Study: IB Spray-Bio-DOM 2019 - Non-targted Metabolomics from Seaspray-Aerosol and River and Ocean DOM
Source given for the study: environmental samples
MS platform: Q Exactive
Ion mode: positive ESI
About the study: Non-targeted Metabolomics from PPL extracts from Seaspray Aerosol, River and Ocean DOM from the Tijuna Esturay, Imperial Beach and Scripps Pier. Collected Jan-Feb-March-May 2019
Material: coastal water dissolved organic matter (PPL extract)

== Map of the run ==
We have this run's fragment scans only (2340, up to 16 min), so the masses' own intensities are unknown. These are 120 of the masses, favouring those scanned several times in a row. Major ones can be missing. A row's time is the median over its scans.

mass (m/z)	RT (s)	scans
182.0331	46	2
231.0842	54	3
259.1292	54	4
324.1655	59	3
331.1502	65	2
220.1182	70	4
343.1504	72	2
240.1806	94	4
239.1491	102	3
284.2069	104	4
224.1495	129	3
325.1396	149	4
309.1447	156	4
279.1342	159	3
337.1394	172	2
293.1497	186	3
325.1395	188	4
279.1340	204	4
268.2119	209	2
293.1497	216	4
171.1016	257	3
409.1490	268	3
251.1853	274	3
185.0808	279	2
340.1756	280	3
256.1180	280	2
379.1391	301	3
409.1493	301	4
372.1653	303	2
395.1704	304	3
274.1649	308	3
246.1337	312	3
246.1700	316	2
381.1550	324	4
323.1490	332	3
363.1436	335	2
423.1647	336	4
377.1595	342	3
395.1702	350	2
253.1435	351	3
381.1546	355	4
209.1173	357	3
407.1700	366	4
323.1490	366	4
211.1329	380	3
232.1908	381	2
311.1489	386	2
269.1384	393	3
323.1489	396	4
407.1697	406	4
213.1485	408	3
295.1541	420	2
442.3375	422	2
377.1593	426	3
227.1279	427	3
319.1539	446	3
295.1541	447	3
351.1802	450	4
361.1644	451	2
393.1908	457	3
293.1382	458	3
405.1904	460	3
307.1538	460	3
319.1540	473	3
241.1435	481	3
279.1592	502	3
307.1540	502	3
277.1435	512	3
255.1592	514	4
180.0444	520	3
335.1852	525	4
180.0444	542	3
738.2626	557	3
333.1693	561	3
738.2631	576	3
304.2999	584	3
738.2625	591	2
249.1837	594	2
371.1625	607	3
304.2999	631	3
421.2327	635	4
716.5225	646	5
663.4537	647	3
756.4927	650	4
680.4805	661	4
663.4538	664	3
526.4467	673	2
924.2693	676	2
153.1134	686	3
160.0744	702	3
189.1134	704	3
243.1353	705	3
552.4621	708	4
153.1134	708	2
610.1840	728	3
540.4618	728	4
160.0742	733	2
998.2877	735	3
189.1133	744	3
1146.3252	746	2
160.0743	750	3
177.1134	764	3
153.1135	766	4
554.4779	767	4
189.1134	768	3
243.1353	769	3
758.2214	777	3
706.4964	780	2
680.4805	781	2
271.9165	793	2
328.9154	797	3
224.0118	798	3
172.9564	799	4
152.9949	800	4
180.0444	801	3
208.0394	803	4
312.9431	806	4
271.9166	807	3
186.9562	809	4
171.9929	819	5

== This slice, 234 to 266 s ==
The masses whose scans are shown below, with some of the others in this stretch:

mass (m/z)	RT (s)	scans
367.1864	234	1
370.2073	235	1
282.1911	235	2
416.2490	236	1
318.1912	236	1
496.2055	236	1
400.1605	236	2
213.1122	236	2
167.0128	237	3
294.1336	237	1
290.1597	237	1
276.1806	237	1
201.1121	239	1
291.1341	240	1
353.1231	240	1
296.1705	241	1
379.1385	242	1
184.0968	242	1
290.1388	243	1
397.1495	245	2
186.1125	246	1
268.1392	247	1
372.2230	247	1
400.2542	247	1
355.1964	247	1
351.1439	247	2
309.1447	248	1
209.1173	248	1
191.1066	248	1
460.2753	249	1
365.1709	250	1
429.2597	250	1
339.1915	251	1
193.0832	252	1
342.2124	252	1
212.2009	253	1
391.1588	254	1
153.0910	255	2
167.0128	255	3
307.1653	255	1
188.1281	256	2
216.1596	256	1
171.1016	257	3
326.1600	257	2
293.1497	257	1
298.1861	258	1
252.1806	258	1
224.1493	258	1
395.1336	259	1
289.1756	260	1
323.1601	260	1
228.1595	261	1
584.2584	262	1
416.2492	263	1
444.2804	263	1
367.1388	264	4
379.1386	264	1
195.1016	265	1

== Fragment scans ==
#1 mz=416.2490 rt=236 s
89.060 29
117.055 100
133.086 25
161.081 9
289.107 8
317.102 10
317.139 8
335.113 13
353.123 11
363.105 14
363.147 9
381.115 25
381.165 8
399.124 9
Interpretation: [M+NH4]+ of C17H34O10; a weak lead is COC(=O)COCCOCCOCCOCCOCCOCCOCCO or something close to it. Class: Carboxylic acids and derivatives.
Possible structures for C17H34O10 [M+NH4]+ (probability):
  38% COC(=O)COCCOCCOCCOCCOCCOCCOCCO
  62% other
Peak assignments:
  89.060 = C4H9O2+
  117.055 = C5H9O3+
  133.086 = C6H13O3+
  161.081 = C7H13O4+

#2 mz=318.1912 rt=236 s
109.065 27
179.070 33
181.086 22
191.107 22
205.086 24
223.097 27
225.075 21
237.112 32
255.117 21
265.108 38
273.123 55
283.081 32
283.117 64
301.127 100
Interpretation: Tentative composition C15H28NO6+. This scan alone may not settle the call.

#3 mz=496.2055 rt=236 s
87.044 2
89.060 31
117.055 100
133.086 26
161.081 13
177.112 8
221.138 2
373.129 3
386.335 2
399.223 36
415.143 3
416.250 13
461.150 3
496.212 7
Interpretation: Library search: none. Formula: undetermined. Small ions: 161.081 C7H13O4+, 133.086 C6H13O3+, 117.055 C5H9O3+, 89.060 C4H9O2+. Possible markers: 133.086 (polyethylene glycol unit), 89.060 (polyethylene glycol unit).

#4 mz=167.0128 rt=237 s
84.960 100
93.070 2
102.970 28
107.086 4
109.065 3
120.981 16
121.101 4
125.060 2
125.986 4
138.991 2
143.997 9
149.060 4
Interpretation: Reads as inorganic or metal-containing ion.

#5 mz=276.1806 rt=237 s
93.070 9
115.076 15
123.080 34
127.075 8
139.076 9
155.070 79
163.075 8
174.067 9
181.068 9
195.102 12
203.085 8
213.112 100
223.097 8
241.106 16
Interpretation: Tentative composition C13H26NO5+. This scan alone may not settle the call.
Peak assignments:
  93.070 = C7H9+
  115.076 = C6H11O2+
  123.080 = C8H11O+
  127.075 = C7H11O2+
  139.076 = C8H11O2+
  163.075 = C10H11O2+
  195.102 = C11H15O3+
  213.112 = C11H17O4+

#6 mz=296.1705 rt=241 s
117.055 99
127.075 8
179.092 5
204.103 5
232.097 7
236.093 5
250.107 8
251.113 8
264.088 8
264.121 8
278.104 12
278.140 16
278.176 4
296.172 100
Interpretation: Ion C12H26NO7+, likely [M+NH4]+ of C12H22O7; structure open. This scan alone may not settle the call.
Peak assignments:
  117.055 = C5H9O3+
  127.075 = C7H11O2+
  179.092 = C7H15O5+
  251.113 = C10H19O7+ (C2H7N lost)
  296.172 = C12H26NO7+ (precursor)

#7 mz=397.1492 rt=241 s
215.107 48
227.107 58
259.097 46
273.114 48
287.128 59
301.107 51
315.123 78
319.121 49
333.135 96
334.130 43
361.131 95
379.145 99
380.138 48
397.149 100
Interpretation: Ion C19H25O9+, likely [M+H]+ of C19H24O9; structure open.
Peak assignments:
  215.107 = C14H15O2+
  227.107 = C15H15O2+
  259.097 = C15H15O4+
  287.128 = C17H19O4+
  301.107 = C17H17O5+
  315.123 = C18H19O5+
  397.149 = C19H25O9+ (precursor)

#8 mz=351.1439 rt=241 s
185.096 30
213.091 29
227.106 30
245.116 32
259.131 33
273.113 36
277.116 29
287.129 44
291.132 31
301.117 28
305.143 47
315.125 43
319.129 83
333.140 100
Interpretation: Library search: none. Formula: undetermined. Precursor loses CH2O2 + H2O to 287.129.

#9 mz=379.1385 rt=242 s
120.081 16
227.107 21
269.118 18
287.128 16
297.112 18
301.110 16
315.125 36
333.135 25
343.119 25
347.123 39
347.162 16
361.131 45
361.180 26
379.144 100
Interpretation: Elutes with scan 7, and the two masses fit one molecule, C19H24O9, as [M+H]+ there and [M+H-H2O]+ here. Going by this scan only: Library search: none. Formula: undetermined. Small ions: 120.081 C8H10N+. Possible markers: 120.081 (phenylalanine immonium).

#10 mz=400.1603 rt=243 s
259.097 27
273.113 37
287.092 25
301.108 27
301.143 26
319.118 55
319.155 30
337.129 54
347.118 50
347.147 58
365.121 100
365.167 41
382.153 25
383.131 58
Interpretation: Ion C18H26NO9+, likely [M+NH4]+ of C18H22O9; structure open.

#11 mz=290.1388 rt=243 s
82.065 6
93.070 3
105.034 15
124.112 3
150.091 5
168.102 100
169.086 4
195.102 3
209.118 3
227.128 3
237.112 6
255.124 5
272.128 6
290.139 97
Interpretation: Ion C16H20NO4+, likely [M+H]+ of C16H19NO4; structure open.
Possible structures for C16H19NO4 [M+H]+ (probability):
  23% Benzoylecgonine, CN1C2CCC1C(C(=O)O)C(OC(=O)c1ccccc1)C2
  77% other
Peak assignments:
  82.065 = C5H8N+
  105.034 = C7H5O+
  150.091 = C9H12NO+
  168.102 = C9H14NO2+
  169.086 = C9H13O3+
  237.112 = C13H17O4+ (C3H3N lost)
  272.128 = C16H18NO3+ (H2O lost)
  290.139 = C16H20NO4+ (precursor)

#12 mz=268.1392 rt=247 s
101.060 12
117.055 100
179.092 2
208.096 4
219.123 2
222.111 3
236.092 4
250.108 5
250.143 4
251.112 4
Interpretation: Ion C10H22NO7+, likely [M+NH4]+ of C10H18O7; structure open.
Peak assignments:
  101.060 = C5H9O2+
  117.055 = C5H9O3+

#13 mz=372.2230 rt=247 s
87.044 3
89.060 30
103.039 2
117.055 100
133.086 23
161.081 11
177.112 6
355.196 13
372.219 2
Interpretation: [M+NH4]+ of C15H30O9, probably COC(=O)COCCOCCOCCOCCOCCOCCO.
Possible structures for C15H30O9 [M+NH4]+ (probability):
  73% COC(=O)COCCOCCOCCOCCOCCOCCO
  5% O=C(O)CCOCCOCCOCCOCCOCCOCCO
  22% other
Peak assignments:
  89.060 = C4H9O2+ from *CCOCCO
  117.055 = C5H9O3+
  133.086 = C6H13O3+ from *CCOCCOCCO
  161.081 = C7H13O4+
  177.112 = C8H17O4+ from *CCOCCOCCOCCO
  355.196 = C15H31O9+ (NH3 lost)
  372.219 = C15H34NO9+ (precursor)

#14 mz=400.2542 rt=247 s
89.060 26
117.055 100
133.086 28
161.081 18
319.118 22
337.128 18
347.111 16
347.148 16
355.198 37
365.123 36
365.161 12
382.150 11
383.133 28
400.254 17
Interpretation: Tentative composition C17H38NO9+.

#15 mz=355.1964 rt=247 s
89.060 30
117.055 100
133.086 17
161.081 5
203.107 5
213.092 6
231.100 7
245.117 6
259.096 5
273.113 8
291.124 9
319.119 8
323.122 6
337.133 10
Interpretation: Elutes with scan 13, and together they fit one molecule, C15H30O9, as [M+NH4]+ there and [M+H]+ here. [M+H]+ of C15H30O9; a weak lead is COC(=O)COCCOCCOCCOCCOCCOCCO or something close to it.
Possible structures for C15H30O9 [M+H]+ (probability):
  27% COC(=O)COCCOCCOCCOCCOCCOCCO
  73% other
Peak assignments:
  89.060 = C4H9O2+
  117.055 = C5H9O3+
  133.086 = C6H13O3+
  161.081 = C7H13O4+

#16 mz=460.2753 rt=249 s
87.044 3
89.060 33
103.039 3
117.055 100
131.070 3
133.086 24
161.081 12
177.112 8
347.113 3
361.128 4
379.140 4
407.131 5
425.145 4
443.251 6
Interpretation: [M+NH4]+ of C19H38O11, probably COC(=O)COCCOCCOCCOCCOCCOCCOCCOCCO.
Possible structures for C19H38O11 [M+NH4]+ (probability):
  72% COC(=O)COCCOCCOCCOCCOCCOCCOCCOCCO
  5% O=C(O)CCOCCOCCOCCOCCOCCOCCOCCOCCO
  23% other
Peak assignments:
  89.060 = C4H9O2+ from *CCOCCO
  117.055 = C5H9O3+
  133.086 = C6H13O3+ from *CCOCCOCCO
  161.081 = C7H13O4+
  177.112 = C8H17O4+ from *CCOCCOCCOCCO

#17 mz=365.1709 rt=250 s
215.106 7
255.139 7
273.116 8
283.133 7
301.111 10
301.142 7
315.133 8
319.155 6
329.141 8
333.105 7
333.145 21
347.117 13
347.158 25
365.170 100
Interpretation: Tentative composition C18H25N2O6+. This scan alone may not settle the call.

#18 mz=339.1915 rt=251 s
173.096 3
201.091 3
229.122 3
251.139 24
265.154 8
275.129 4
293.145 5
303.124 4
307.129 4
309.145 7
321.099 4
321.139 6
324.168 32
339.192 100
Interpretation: Tentative composition C17H27N2O5+. This scan alone may not settle the call.
Peak assignments:
  173.096 = C12H13O+
  229.122 = C15H17O2+
  251.139 = C13H19N2O3+ (C4H8O2 lost)
  265.154 = C14H21N2O3+ (C3H6O2 lost)
  275.129 = C16H19O4+
  309.145 = C15H21N2O5+ (C2H6 lost)
  324.168 = C16H24N2O5+•
  339.192 = C17H27N2O5+ (precursor)

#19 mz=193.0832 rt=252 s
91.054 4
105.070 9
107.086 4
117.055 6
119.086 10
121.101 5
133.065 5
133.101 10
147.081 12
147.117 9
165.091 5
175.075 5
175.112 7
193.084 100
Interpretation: Tentative composition C9H14NaO3+.
Peak assignments:
  91.054 = C7H7+
  105.070 = C8H9+
  107.086 = C8H11+ (CH3NaO3 lost)
  117.055 = C5H9O3+ (C4H5Na lost)
  119.086 = C9H11+
  133.065 = C9H9O+
  193.084 = C9H14NaO3+ (precursor)

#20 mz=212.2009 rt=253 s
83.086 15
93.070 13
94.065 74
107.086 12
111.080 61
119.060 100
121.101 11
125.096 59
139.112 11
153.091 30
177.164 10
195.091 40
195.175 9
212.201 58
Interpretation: Ion C13H26NO+, likely [M+H]+ of C13H25NO; structure open.
Peak assignments:
  83.086 = C6H11+
  93.070 = C7H9+
  94.065 = C6H8N+
  107.086 = C8H11+
  111.080 = C7H11O+
  125.096 = C8H13O+ (C5H13N lost)
  139.112 = C9H15O+ (C4H11N lost)
  177.164 = C13H21+ (H2O + NH3 lost)
  195.175 = C13H23O+ (NH3 lost)
  212.201 = C13H26NO+ (precursor)

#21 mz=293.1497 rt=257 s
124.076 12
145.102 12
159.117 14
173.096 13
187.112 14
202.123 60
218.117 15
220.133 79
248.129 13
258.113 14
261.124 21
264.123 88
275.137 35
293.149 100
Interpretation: Tentative composition C15H21N2O4+.
Possible structures for C15H20N2O4 [M+H]+ (probability):
  17% Epiderstatin, CC1CC(C)C(O)=NC1=CC(=O)CC1CC(=O)N=C(O)C1
  9% Bripiodionen, CC(C)C1OC(=C2C(=O)C(CC(N)=O)N=C2O)C=CC1C
  74% other
Peak assignments:
  124.076 = C7H10NO+
  145.102 = C11H13+
  159.117 = C12H15+
  173.096 = C12H13O+
  187.112 = C13H15O+
  202.123 = C13H16NO+ (C2H5NO3 lost)
  218.117 = C13H16NO2+ (C2H5NO2 lost)
  220.133 = C13H18NO2+ (C2H3NO2 lost)
  248.129 = C14H18NO3+ (CH3NO lost)
  258.113 = C15H16NO3+ (H2O + NH3 lost)
  261.124 = C14H17N2O3+ (CH4O lost)
  264.123 = C14H18NO4+ (CH3N lost)
  293.149 = C15H21N2O4+ (precursor)

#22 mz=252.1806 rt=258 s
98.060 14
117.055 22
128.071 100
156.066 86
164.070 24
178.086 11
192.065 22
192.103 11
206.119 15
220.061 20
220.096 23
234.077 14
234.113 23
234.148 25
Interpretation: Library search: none. Formula: undetermined.

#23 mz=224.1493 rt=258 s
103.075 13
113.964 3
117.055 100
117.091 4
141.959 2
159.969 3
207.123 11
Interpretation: The ion is C9H22NO5+.
Peak assignments:
  103.075 = C5H11O2+
  117.055 = C5H9O3+
  207.123 = C9H19O5+ (NH3 lost)

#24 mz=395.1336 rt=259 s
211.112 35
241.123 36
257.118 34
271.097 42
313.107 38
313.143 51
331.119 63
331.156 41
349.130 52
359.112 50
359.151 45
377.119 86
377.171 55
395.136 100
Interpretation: Ion C19H23O9+, likely [M+H]+ of C19H22O9; structure open.
Peak assignments:
  211.112 = C15H15O+
  241.123 = C16H17O2+
  257.118 = C16H17O3+
  271.097 = C16H15O4+
  313.107 = C18H17O5+
  359.112 = C19H19O7+ (2 H2O lost)
  395.136 = C19H23O9+ (precursor)

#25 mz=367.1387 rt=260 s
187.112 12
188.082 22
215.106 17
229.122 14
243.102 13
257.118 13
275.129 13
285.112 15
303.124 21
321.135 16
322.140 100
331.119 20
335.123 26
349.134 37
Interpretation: Ion C18H23O8+, likely [M+H]+ of C18H22O8; structure open.

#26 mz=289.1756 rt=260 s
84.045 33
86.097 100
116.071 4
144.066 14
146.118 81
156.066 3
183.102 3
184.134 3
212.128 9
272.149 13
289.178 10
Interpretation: Ion C13H25N2O5+, likely [M+H]+ of C13H24N2O5; structure open. Class: Carboxylic acids and derivatives.
Possible structures for C13H24N2O5 [M+H]+ (probability):
  13% COC(=O)C(N)CCC(=O)NC(CC(C)C)C(=O)OC (in silico)
  87% other
Peak assignments:
  84.045 = C4H6NO+
  86.097 = C5H12N+
  116.071 = C5H10NO2+
  144.066 = C6H10NO3+
  146.118 = C7H16NO2+
  212.128 = C11H18NO3+ (C2H7NO2 lost)
  272.149 = C13H22NO5+ (NH3 lost)
  289.178 = C13H25N2O5+ (precursor)

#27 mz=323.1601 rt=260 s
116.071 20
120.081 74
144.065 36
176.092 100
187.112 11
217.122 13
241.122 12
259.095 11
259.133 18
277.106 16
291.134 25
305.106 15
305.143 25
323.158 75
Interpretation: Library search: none. Candidate ion formulas, none certain: C16H23N2O5+ 0.89. The first would be C16H22N2O5 as [M+H]+. Under C16H23N2O5+: peaks explained: 291.134 C15H19N2O4+, 277.106 C15H17O5+, 217.122 C14H17O2+, 187.112 C13H15O+, 176.092 C7H14NO4+, 144.065 C6H10NO3+, 120.081 C8H10N+, 116.071 C5H10NO2+. Precursor loses CH4O to 291.134, C8H13NO5 to 120.081.

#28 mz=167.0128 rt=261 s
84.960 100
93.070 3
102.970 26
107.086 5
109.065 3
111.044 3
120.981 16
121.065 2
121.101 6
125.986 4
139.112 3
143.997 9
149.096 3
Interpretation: Reads as inorganic or metal-containing ion.

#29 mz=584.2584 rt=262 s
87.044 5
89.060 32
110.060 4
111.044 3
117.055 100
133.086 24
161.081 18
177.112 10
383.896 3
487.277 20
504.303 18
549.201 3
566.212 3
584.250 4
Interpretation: Ion C21H46NO15S+, likely [M+NH4]+ of C21H42O15S; structure open.
Possible structures for C21H42O15S [M+NH4]+ (probability):
  16% COC(=O)COCCOCCOCCOCCOCCOCCOCCOCCOCCOS(=O)(=O)O (in silico)
  84% other
Peak assignments:
  87.044 = C4H7O2+
  89.060 = C4H9O2+
  117.055 = C5H9O3+
  133.086 = C6H13O3+
  161.081 = C7H13O4+
  177.112 = C8H17O4+
  487.277 = C21H43O12+ (H3NO3S lost)
  504.303 = C21H46NO12+ (SO3 lost)

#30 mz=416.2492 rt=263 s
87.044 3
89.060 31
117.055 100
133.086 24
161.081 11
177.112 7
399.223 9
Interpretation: [M+NH4]+ of C17H34O10; a weak lead is COC(=O)COCCOCCOCCOCCOCCOCCOCCO or something close to it.
Possible structures for C17H34O10 [M+NH4]+ (probability):
  38% COC(=O)COCCOCCOCCOCCOCCOCCOCCO
  62% other
Peak assignments:
  89.060 = C4H9O2+
  117.055 = C5H9O3+
  133.086 = C6H13O3+
  161.081 = C7H13O4+
  177.112 = C8H17O4+
  399.223 = C17H35O10+ (NH3 lost)

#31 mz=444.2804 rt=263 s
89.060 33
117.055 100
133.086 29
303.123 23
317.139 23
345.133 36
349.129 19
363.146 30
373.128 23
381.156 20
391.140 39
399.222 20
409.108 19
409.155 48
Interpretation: Ion C19H42NO10+, likely [M+NH4]+ of C19H38O10; structure open. Some main peaks are unassigned, so the spectrum may be mixed.

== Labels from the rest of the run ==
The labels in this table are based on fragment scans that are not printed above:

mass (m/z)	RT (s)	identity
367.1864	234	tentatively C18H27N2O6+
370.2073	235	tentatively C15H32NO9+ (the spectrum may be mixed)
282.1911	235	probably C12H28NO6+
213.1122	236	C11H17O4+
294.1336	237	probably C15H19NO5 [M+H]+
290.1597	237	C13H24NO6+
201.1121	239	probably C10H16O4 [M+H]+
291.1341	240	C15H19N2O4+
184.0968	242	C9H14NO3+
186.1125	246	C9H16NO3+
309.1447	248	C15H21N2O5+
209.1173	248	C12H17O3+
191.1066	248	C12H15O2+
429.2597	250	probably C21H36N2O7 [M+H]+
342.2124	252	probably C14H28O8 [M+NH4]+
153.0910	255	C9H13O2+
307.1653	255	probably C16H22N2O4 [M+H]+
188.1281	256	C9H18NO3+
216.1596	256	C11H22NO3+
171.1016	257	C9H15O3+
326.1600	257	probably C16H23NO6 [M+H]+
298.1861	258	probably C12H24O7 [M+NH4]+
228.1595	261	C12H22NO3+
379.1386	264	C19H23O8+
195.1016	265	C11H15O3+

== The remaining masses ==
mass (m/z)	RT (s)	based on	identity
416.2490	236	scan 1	tentatively COC(=O)COCCOCCOCCOCCOCCOCCOCCO or an isomer, C17H34O10 [M+NH4]+, usually a lab contaminant
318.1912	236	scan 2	tentatively C15H28NO6+
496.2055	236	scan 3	unknown
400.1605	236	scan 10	probably C18H22O9 [M+NH4]+
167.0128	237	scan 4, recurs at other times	probably an inorganic or metal-containing ion (perhaps background, or a peak's tail)
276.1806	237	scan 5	tentatively C13H26NO5+
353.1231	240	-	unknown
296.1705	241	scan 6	probably C12H22O7 [M+NH4]+
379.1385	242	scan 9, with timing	probably [M+H-H2O]+ of the molecule that gives 397.1495 (C19H24O9)
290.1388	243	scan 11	probably C16H19NO4 [M+H]+
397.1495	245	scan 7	probably C19H24O9 [M+H]+
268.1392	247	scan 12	probably C10H18O7 [M+NH4]+
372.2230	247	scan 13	likely COC(=O)COCCOCCOCCOCCOCCOCCO, C15H30O9 [M+NH4]+, usually a lab contaminant
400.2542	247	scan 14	tentatively C17H38NO9+, in a PEG-type series, so probably a contaminant
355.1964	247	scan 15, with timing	probably [M+H]+ of the molecule that gives 372.2230 (likely COC(=O)COCCOCCOCCOCCOCCOCCO), usually a lab contaminant
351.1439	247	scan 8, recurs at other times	unknown (perhaps background, or a peak's tail)
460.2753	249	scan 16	likely COC(=O)COCCOCCOCCOCCOCCOCCOCCOCCO, C19H38O11 [M+NH4]+, usually a lab contaminant
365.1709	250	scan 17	tentatively C18H25N2O6+
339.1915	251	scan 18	tentatively C17H27N2O5+
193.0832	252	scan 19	tentatively C9H14NaO3+
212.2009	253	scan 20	probably C13H25NO [M+H]+
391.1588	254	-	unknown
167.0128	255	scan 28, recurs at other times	probably an inorganic or metal-containing ion (perhaps background, or a peak's tail)
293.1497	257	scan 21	tentatively C15H21N2O4+
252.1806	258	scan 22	unknown
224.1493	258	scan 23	C9H22NO5+
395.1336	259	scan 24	probably C19H22O9 [M+H]+
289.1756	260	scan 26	probably C13H24N2O5 [M+H]+
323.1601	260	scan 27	unknown
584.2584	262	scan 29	probably C21H42O15S [M+NH4]+
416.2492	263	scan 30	tentatively COC(=O)COCCOCCOCCOCCOCCOCCOCCO or an isomer, C17H34O10 [M+NH4]+, usually a lab contaminant
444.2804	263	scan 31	probably C19H38O10 [M+NH4]+ (the spectrum may be mixed), in a PEG-type series, so probably a contaminant
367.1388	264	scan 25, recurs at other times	probably C18H22O8 [M+H]+ (perhaps background, or a peak's tail)

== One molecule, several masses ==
- At 245 s, 2 masses probably come from one molecule, C19H24O9: 397.1495 [M+H]+ and 379.1385 [M+H-H2O]+.
- At 247 s, 2 masses probably come from one molecule, likely COC(=O)COCCOCCOCCOCCOCCOCCO (C15H30O9), usually a lab contaminant: 372.2230 [M+NH4]+ and 355.1964 [M+H]+.